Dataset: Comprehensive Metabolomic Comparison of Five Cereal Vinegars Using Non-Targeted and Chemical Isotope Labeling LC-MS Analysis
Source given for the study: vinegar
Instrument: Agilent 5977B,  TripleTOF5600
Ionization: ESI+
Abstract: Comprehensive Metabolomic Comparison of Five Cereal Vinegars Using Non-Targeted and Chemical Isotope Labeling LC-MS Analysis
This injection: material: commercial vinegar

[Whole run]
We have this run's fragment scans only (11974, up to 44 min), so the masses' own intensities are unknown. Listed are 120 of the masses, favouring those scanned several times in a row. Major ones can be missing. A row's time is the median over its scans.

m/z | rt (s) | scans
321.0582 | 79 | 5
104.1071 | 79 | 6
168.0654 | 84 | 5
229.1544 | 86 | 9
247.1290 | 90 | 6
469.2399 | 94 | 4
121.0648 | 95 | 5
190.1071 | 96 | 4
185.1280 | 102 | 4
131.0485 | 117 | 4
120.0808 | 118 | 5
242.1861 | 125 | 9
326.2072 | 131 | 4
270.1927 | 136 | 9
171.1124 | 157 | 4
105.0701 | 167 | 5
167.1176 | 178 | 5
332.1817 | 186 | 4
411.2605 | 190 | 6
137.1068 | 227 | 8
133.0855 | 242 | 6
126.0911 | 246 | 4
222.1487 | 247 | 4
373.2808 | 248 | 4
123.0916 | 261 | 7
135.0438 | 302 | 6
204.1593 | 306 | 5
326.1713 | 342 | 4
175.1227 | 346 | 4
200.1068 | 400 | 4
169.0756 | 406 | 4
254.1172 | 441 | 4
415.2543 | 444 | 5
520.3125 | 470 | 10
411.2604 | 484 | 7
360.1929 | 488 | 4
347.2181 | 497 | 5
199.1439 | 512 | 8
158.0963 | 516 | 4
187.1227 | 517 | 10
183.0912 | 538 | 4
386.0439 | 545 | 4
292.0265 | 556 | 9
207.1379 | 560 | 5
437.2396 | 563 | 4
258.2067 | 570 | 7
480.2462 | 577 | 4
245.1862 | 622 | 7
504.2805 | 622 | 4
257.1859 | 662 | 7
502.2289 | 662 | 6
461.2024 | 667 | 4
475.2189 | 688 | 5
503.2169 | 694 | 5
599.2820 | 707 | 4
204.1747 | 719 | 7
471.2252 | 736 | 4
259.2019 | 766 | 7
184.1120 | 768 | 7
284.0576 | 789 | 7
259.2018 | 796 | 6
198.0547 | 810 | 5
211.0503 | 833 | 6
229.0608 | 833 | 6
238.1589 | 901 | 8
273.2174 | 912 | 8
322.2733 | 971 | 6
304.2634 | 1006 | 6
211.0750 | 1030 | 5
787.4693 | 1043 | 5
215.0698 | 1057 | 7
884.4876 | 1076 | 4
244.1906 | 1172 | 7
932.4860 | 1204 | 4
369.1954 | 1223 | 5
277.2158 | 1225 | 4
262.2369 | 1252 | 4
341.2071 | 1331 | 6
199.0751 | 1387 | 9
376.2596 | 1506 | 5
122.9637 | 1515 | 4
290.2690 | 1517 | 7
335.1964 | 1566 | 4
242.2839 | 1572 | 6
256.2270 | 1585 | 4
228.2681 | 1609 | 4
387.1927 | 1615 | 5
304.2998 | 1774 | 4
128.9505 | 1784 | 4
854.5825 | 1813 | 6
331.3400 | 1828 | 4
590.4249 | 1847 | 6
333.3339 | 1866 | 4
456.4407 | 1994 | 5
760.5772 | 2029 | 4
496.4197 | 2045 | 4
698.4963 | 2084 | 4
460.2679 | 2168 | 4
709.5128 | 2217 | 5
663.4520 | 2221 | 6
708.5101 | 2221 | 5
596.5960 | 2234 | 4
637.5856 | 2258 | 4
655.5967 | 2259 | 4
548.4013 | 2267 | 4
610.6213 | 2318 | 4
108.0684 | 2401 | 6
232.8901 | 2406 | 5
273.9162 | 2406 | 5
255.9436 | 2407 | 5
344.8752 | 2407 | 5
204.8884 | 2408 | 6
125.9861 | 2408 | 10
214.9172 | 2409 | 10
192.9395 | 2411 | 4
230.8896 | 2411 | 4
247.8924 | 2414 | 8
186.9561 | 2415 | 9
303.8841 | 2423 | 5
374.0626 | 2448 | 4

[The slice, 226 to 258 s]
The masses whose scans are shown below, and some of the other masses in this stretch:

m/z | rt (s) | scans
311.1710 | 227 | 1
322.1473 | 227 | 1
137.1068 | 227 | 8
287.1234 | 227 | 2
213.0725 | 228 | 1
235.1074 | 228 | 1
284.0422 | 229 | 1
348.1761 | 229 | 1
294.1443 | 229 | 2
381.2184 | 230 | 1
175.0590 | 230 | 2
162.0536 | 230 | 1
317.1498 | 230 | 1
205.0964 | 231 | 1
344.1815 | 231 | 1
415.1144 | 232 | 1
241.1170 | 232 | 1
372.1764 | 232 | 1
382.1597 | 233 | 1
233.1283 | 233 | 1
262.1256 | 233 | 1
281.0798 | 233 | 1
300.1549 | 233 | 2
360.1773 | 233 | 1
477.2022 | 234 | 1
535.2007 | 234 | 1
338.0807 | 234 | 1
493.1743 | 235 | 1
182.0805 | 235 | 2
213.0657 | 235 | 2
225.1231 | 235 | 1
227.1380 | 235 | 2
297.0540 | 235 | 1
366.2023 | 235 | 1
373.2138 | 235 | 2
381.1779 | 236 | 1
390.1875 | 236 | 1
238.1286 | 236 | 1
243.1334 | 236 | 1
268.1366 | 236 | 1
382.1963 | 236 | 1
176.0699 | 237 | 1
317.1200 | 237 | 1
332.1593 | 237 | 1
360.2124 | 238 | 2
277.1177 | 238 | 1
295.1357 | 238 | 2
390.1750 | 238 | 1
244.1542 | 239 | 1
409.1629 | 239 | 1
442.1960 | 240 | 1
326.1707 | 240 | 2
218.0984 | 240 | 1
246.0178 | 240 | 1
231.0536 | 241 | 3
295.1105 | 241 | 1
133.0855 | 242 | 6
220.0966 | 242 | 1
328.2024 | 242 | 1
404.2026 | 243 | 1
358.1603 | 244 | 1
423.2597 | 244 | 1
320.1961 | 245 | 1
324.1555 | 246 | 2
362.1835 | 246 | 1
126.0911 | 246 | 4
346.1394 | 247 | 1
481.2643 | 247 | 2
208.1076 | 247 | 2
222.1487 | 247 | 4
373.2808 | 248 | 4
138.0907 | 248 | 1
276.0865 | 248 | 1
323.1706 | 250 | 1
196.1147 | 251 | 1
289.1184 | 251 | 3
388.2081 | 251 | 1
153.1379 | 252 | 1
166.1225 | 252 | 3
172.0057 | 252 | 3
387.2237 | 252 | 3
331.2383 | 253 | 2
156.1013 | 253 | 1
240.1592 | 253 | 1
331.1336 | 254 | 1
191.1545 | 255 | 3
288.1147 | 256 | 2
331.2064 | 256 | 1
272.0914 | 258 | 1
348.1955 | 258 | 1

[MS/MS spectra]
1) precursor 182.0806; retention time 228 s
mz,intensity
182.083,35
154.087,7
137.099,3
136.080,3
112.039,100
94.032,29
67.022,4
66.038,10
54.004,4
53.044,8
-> Tentative composition C9H12NO3+. The call may need more than this one scan.
Peak formulas, by exact mass: 112.039 = C5H6NO2+; 154.087 = C8H12NO2+; 182.083 = C9H12NO3+ (precursor)

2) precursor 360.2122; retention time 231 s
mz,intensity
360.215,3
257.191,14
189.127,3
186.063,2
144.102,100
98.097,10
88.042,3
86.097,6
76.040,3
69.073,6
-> Likely formula C16H29N3O6 ([M+H]+, ion C16H30N3O6+).
Peak formulas, by exact mass: 86.097 = C5H12N+; 98.097 = C6H12N+; 144.102 = C7H14NO2+; 360.215 = C16H30N3O6+ (precursor)

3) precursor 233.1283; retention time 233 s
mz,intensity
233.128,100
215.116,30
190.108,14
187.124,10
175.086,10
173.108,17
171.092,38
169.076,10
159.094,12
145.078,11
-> Tentative composition C13H17N2O2+. The call may need more than this one scan.
Peak formulas, by exact mass: 169.076 = C11H9N2+; 171.092 = C11H11N2+; 173.108 = C11H13N2+; 175.086 = C10H11N2O+; 187.124 = C12H15N2+; 233.128 = C13H17N2O2+ (precursor)
Candidates for C13H16N2O2 [M+H]+, with the chance of each: 0.31 Pirmagrel, O=C(O)CCCCCc1cccc2cncn12; 0.04 6-(1H-benzimidazol-2-yl)hexanoic acid, O=C(O)CCCCCc1nc2ccccc2[nH]1; 0.65 other

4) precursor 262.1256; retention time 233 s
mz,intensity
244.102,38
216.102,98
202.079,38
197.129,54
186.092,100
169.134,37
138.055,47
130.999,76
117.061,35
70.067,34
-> Unknown.

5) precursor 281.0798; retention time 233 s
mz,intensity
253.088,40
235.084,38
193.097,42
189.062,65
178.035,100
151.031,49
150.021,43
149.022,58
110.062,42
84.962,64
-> Not annotated.

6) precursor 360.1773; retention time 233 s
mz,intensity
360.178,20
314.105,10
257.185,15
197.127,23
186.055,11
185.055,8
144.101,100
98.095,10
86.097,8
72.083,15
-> By mass alone: 86.097 C5H12N+. Candidate ion formulas, none certain: C15H26N3O7+ 0.13.

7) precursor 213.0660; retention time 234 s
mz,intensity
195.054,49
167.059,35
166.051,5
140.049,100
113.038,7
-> Likely formula C12H8N2O2 ([M+H]+, ion C12H9N2O2+).
Peak formulas, by exact mass: 113.038 = C9H5+; 140.049 = C10H6N+; 167.059 = C11H7N2+; 195.054 = C12H7N2O+

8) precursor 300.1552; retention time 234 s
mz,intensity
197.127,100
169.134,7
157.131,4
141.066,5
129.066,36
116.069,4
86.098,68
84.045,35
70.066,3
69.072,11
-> Tentative composition C13H22N3O5+. The call may need more than this one scan.

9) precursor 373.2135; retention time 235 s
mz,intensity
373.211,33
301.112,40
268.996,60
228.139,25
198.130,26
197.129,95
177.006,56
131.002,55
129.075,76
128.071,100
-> Tentative composition C17H30N3O6+. The selected precursor is its M+1 isotope peak.

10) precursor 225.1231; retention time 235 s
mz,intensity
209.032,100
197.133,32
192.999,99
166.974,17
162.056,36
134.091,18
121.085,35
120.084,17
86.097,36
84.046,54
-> Likely formula C11H16N2O3 ([M+H]+, ion C11H17N2O3+). Much of the strong signal is not assigned to this ion.

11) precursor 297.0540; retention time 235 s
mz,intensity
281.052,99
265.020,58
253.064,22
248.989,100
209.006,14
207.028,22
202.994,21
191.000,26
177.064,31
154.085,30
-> Precursor loses CO2 to 253.064.

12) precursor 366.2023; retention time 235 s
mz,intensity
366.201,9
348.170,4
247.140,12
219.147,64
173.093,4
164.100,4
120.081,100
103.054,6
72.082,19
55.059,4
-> Likely formula C18H27N3O5 ([M+H]+, ion C18H28N3O5+). Likely class: Polypeptides.
Peak formulas, by exact mass: 72.082 = C4H10N+; 103.054 = C8H7+; 120.081 = C8H10N+; 173.093 = C7H13N2O3+; 366.201 = C18H28N3O5+ (precursor)
Candidates for C18H27N3O5 [M+H]+, with the chance of each: 0.21 Phe-Val-Thr, CC(C)C(NC(=O)C(N)Cc1ccccc1)C(=O)NC(C(=O)O)C(C)O; 0.06 Val-Phe-Thr, CC(C)C(N)C(=O)NC(Cc1ccccc1)C(=O)NC(C(=O)O)C(C)O; 0.73 other

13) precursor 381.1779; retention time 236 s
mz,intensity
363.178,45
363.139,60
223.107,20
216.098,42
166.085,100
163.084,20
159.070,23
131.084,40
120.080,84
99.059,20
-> Unknown.

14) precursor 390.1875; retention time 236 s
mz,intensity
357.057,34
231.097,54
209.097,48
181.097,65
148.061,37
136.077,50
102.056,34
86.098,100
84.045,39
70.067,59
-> Tentative composition C16H28N3O8+. Another ion of the same compound would help confirm this.
Peak formulas, by exact mass: 84.045 = C4H6NO+; 102.056 = C4H8NO2+; 136.077 = C8H10NO+; 148.061 = C5H10NO4+; 181.097 = C9H13N2O2+; 209.097 = C15H13O+; 231.097 = C9H15N2O5+

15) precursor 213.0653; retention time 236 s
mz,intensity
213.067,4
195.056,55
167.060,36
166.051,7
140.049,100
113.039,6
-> Likely formula C12H8N2O2 ([M+H]+, ion C12H9N2O2+).
Peak formulas, by exact mass: 113.039 = C9H5+; 140.049 = C10H6N+; 167.060 = C11H7N2+; 195.056 = C12H7N2O+; 213.067 = C12H9N2O2+ (precursor)

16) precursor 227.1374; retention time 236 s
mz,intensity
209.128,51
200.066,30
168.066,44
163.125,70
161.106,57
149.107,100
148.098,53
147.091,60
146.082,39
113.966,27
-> Likely formula C11H18N2O3 ([M+H]+, ion C11H19N2O3+). A better scan would help confirm this.
Peak formulas, by exact mass: 146.082 = C6H12NO3+; 147.091 = C9H11N2+; 148.098 = C6H14NO3+; 149.107 = C9H13N2+; 168.066 = C8H10NO3+; 209.128 = C11H17N2O2+

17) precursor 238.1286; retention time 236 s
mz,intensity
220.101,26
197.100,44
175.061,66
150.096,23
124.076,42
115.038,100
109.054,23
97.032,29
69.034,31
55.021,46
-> By mass alone: 124.076 C7H10NO+, 69.034 C4H5O+.

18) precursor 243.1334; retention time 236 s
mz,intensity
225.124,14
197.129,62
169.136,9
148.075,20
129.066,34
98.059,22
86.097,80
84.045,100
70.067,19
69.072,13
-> Likely formula C11H18N2O4 ([M+H]+, ion C11H19N2O4+). Likely class: Carboxylic acids and derivatives.
Peak formulas, by exact mass: 84.045 = C4H6NO+; 86.097 = C5H12N+; 98.059 = C5H8NO+; 129.066 = C5H9N2O2+; 197.129 = C10H17N2O2+; 225.124 = C11H17N2O3+
Candidates for C11H18N2O4 [M+H]+, with the chance of each: 0.04 3-(5-butan-2-yl-3,6-dioxopiperazin-2-yl)propanoic acid, CCC(C)C1NC(=O)C(CCC(=O)O)NC1=O; 0.04 PyroglutamylIsoleucine, CCC(C)C(NC(=O)C1CCC(=O)N1)C(=O)O; 0.04 Pyroglutamylleucine, CC(C)CC(NC(=O)C1CCC(=O)N1)C(=O)O; 0.88 other

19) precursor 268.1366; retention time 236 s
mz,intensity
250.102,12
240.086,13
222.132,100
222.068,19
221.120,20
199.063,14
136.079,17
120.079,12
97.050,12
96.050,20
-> Precursor loses CH2O2 to 222.132. Candidate ion formulas, none certain: C14H22NO2S+ 0.12.

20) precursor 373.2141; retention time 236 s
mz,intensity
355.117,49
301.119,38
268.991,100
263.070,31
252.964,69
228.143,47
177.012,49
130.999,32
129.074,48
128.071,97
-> Tentative composition C17H30N3O6+. The selected precursor is its M+1 isotope peak.

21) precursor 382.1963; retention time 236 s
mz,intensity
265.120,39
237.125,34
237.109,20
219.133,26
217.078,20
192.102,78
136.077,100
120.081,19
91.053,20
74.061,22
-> Tentative composition C18H28N3O6+.
Peak formulas, by exact mass: 74.061 = C3H8NO+; 120.081 = C8H10N+; 136.077 = C8H10NO+; 192.102 = C11H14NO2+; 219.133 = C9H19N2O4+; 237.109 = C8H17N2O6+; 237.125 = C12H17N2O3+; 265.120 = C13H17N2O4+
Candidates for C18H27N3O6 [M+H]+, with the chance of each: 0.12 Tyr-Thr-Val, CC(C)C(NC(=O)C(NC(=O)C(N)Cc1ccc(O)cc1)C(C)O)C(=O)O; 0.05 Thr-Tyr-Val, CC(C)C(NC(=O)C(Cc1ccc(O)cc1)NC(=O)C(N)C(C)O)C(=O)O; 0.05 Tyr-Ser-Leu, CC(C)CC(NC(=O)C(CO)NC(=O)C(N)Cc1ccc(O)cc1)C(=O)O; 0.78 other

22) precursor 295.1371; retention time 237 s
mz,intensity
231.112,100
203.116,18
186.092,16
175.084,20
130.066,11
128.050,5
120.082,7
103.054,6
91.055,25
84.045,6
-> By mass alone: 91.055 C7H7+, 84.045 C4H6NO+. Commonly read as 91.055 (benzyl or tropylium), though other structures fit.

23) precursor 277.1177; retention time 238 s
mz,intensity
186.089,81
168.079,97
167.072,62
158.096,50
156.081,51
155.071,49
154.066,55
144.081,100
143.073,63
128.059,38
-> Likely formula C14H16N2O4 ([M+H]+, ion C14H17N2O4+).
Peak formulas, by exact mass: 143.073 = C10H9N+•; 144.081 = C10H10N+; 154.066 = C11H8N+; 155.071 = C8H11O3+; 156.081 = C11H10N+; 158.096 = C11H12N+; 167.072 = C12H9N+•; 168.079 = C9H12O3+•
Candidates for C14H16N2O4 [M+H]+, with the chance of each: 0.07 O=C(O)C1Cc2c([nH]c3ccccc23)C(C(O)CO)N1; 0.05 O=C(O)C1Cc2c([nH]c3ccccc23)C(CO)(CO)N1; 0.88 other

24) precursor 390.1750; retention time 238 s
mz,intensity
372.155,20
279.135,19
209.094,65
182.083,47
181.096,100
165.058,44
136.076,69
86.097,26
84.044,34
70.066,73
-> By mass alone: 136.076 C8H10NO+, 86.097 C5H12N+, 70.066 C4H8N+. Commonly read as 136.076 (tyrosine immonium), 86.097 (leucine or isoleucine immonium), 70.066 (proline immonium), though other structures fit.

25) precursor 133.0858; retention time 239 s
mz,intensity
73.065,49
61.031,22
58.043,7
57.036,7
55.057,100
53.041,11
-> Likely formula C6H12O3 ([M+H]+, ion C6H13O3+). Much of the strong signal is not assigned to this ion.

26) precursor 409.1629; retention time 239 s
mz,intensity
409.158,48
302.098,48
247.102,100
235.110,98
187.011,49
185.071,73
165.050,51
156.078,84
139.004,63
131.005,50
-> Not annotated.

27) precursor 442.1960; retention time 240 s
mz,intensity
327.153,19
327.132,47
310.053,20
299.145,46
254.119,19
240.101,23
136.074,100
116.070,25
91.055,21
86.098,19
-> Tentative composition C23H28N3O6+.
Peak formulas, by exact mass: 91.055 = C7H7+; 116.070 = C5H10NO2+; 240.101 = C15H14NO2+; 254.119 = C16H16NO2+; 299.145 = C22H19O+; 327.132 = C18H19N2O4+
Candidates for C23H27N3O6 [M+H]+, with the chance of each: 0.19 Tyr-Tyr-Pro, NC(Cc1ccc(O)cc1)C(=O)NC(Cc1ccc(O)cc1)C(=O)N1CCCC1C(=O)O; 0.81 other

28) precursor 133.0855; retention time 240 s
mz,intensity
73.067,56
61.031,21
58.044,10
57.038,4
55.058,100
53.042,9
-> Likely formula C6H12O3 ([M+H]+, ion C6H13O3+). Much of the strong signal is not assigned to this ion.

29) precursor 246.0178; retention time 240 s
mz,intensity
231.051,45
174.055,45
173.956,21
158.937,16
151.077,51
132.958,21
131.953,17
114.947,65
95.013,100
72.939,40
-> By mass alone: 95.013 C5H3O2+.

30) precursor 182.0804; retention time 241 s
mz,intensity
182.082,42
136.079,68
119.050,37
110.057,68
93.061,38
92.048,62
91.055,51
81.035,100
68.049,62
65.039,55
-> Composition C9H12NO3+; not identified further.
Peak formulas, by exact mass: 65.039 = C5H5+; 68.049 = C4H6N+; 81.035 = C5H5O+; 91.055 = C7H7+; 119.050 = C8H7O+; 182.082 = C9H12NO3+ (precursor)

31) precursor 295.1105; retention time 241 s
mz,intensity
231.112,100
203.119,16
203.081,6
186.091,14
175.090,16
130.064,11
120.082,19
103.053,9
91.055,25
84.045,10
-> Likely formula C14H18N2O3S ([M+H]+, ion C14H19N2O3S+). Likely class: Carboxylic acids and derivatives.
Peak formulas, by exact mass: 84.045 = C4H6NO+; 91.055 = C7H7+; 120.082 = C8H10N+; 130.064 = C9H8N+; 175.090 = C7H15N2OS+; 186.091 = C12H12NO+; 203.081 = C11H11N2O2+; 203.119 = C12H15N2O+; 231.112 = C13H15N2O2+

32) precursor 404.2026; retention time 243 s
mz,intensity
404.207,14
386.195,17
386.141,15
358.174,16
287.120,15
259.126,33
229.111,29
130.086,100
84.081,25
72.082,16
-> By mass alone: 84.081 C5H10N+. Commonly read as 84.081 (lysine or pipecolate immonium), though other structures fit.

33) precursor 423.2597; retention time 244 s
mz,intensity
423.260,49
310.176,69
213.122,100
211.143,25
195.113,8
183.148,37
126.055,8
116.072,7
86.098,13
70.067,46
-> Likely formula C21H34N4O5 ([M+H]+, ion C21H35N4O5+). Likely class: Polypeptides.
Peak formulas, by exact mass: 116.072 = C5H10NO2+; 126.055 = C6H8NO2+; 183.148 = C10H19N2O+; 195.113 = C10H15N2O2+; 213.122 = C10H17N2O3+; 310.176 = C15H24N3O4+; 423.260 = C21H35N4O5+ (precursor)
Candidates for C21H34N4O5 [M+H]+, with the chance of each: 0.12 CC(C)CC(N)C(=O)N1CCCC1C(=O)N1CCCC1C(=O)N1CCCC1C(=O)O (in silico); 0.09 CCC(C)C(N)C(=O)N1CCCC1C(=O)N1CCCC1C(=O)N1CCCC1C(=O)O (in silico); 0.79 other

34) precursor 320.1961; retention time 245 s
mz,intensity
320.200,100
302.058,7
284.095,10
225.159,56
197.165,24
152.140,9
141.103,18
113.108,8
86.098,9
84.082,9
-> Composition C17H26N3O3+; not identified further.
Peak formulas, by exact mass: 84.082 = C5H10N+; 86.098 = C5H12N+; 113.108 = C6H13N2+; 141.103 = C7H13N2O+; 197.165 = C11H21N2O+; 225.159 = C12H21N2O2+; 320.200 = C17H26N3O3+ (precursor)

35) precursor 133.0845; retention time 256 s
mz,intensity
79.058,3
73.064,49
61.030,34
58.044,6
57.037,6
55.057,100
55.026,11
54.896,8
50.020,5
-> Likely formula C6H12O3 ([M+H]+, ion C6H13O3+). Much of the strong signal is not assigned to this ion.

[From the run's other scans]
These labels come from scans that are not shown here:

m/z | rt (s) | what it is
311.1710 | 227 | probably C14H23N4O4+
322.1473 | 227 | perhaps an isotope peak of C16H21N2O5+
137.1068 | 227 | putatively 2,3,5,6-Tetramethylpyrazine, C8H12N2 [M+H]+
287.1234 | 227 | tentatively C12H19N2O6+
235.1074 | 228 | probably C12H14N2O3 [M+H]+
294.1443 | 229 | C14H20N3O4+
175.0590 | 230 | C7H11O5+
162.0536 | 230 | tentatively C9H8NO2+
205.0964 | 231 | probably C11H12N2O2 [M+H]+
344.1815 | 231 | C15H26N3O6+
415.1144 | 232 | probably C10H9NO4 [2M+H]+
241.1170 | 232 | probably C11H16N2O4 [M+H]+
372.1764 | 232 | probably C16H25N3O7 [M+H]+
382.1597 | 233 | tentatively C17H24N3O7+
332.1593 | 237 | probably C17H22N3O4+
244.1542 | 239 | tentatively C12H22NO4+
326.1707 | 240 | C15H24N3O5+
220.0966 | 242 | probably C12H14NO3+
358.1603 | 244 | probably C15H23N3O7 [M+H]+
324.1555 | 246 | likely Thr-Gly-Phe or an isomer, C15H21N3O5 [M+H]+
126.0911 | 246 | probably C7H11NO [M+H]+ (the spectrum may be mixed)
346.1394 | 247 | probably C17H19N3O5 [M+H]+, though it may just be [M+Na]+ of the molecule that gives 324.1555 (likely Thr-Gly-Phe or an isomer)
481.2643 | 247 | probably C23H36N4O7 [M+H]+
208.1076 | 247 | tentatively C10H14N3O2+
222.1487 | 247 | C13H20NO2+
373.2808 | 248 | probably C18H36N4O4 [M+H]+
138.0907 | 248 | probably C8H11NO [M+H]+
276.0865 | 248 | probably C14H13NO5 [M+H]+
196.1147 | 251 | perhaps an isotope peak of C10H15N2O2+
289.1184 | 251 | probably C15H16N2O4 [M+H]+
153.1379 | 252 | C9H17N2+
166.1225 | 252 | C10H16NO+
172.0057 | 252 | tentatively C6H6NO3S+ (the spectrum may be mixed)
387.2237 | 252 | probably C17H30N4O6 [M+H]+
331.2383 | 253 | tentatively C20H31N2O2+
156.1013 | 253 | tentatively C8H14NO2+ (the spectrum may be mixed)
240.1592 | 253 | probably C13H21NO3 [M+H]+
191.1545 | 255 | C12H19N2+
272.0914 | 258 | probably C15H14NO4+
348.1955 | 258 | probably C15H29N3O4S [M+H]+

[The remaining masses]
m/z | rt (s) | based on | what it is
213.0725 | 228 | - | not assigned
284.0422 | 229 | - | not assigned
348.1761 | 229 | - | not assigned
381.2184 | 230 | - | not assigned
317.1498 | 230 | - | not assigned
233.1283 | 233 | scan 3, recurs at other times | tentatively C13H17N2O2+ (perhaps background, or a peak's tail)
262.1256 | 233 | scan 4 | not assigned
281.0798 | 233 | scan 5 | not assigned
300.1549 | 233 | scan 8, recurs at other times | tentatively C13H22N3O5+ (perhaps background, or a peak's tail)
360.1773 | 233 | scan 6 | not assigned
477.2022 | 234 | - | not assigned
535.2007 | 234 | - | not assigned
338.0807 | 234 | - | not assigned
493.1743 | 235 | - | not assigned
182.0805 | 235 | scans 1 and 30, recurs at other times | tentatively C9H12NO3+ (perhaps background, or a peak's tail)
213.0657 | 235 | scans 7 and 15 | probably C12H8N2O2 [M+H]+
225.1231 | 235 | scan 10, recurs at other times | probably C11H16N2O3 [M+H]+ (the spectrum may be mixed) (perhaps background, or a peak's tail)
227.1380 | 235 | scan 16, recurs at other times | probably C11H18N2O3 [M+H]+ (perhaps background, or a peak's tail)
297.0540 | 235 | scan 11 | not assigned
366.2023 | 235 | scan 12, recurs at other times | probably C18H27N3O5 [M+H]+ (perhaps background, or a peak's tail)
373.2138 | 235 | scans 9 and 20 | perhaps an isotope peak of C17H30N3O6+
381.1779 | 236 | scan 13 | not assigned
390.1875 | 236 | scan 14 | tentatively C16H28N3O8+
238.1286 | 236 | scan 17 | not assigned
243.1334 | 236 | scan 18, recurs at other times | probably C11H18N2O4 [M+H]+ (perhaps background, or a peak's tail)
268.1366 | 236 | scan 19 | not assigned
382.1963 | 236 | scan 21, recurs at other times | tentatively C18H28N3O6+ (perhaps background, or a peak's tail)
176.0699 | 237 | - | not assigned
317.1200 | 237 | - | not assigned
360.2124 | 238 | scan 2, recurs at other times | probably C16H29N3O6 [M+H]+ (perhaps background, or a peak's tail)
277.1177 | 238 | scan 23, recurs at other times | probably C14H16N2O4 [M+H]+ (perhaps background, or a peak's tail)
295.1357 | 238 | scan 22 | not assigned
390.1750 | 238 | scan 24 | not assigned
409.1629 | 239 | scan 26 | not assigned
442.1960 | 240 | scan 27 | tentatively C23H28N3O6+
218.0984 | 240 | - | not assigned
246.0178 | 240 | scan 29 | not assigned
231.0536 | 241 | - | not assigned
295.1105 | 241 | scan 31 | probably C14H18N2O3S [M+H]+
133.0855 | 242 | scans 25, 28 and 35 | probably C6H12O3 [M+H]+ (the spectrum may be mixed)
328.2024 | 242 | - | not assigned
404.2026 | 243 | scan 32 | not assigned
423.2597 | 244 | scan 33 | probably C21H34N4O5 [M+H]+
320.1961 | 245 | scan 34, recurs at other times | C17H26N3O3+ (perhaps background, or a peak's tail)
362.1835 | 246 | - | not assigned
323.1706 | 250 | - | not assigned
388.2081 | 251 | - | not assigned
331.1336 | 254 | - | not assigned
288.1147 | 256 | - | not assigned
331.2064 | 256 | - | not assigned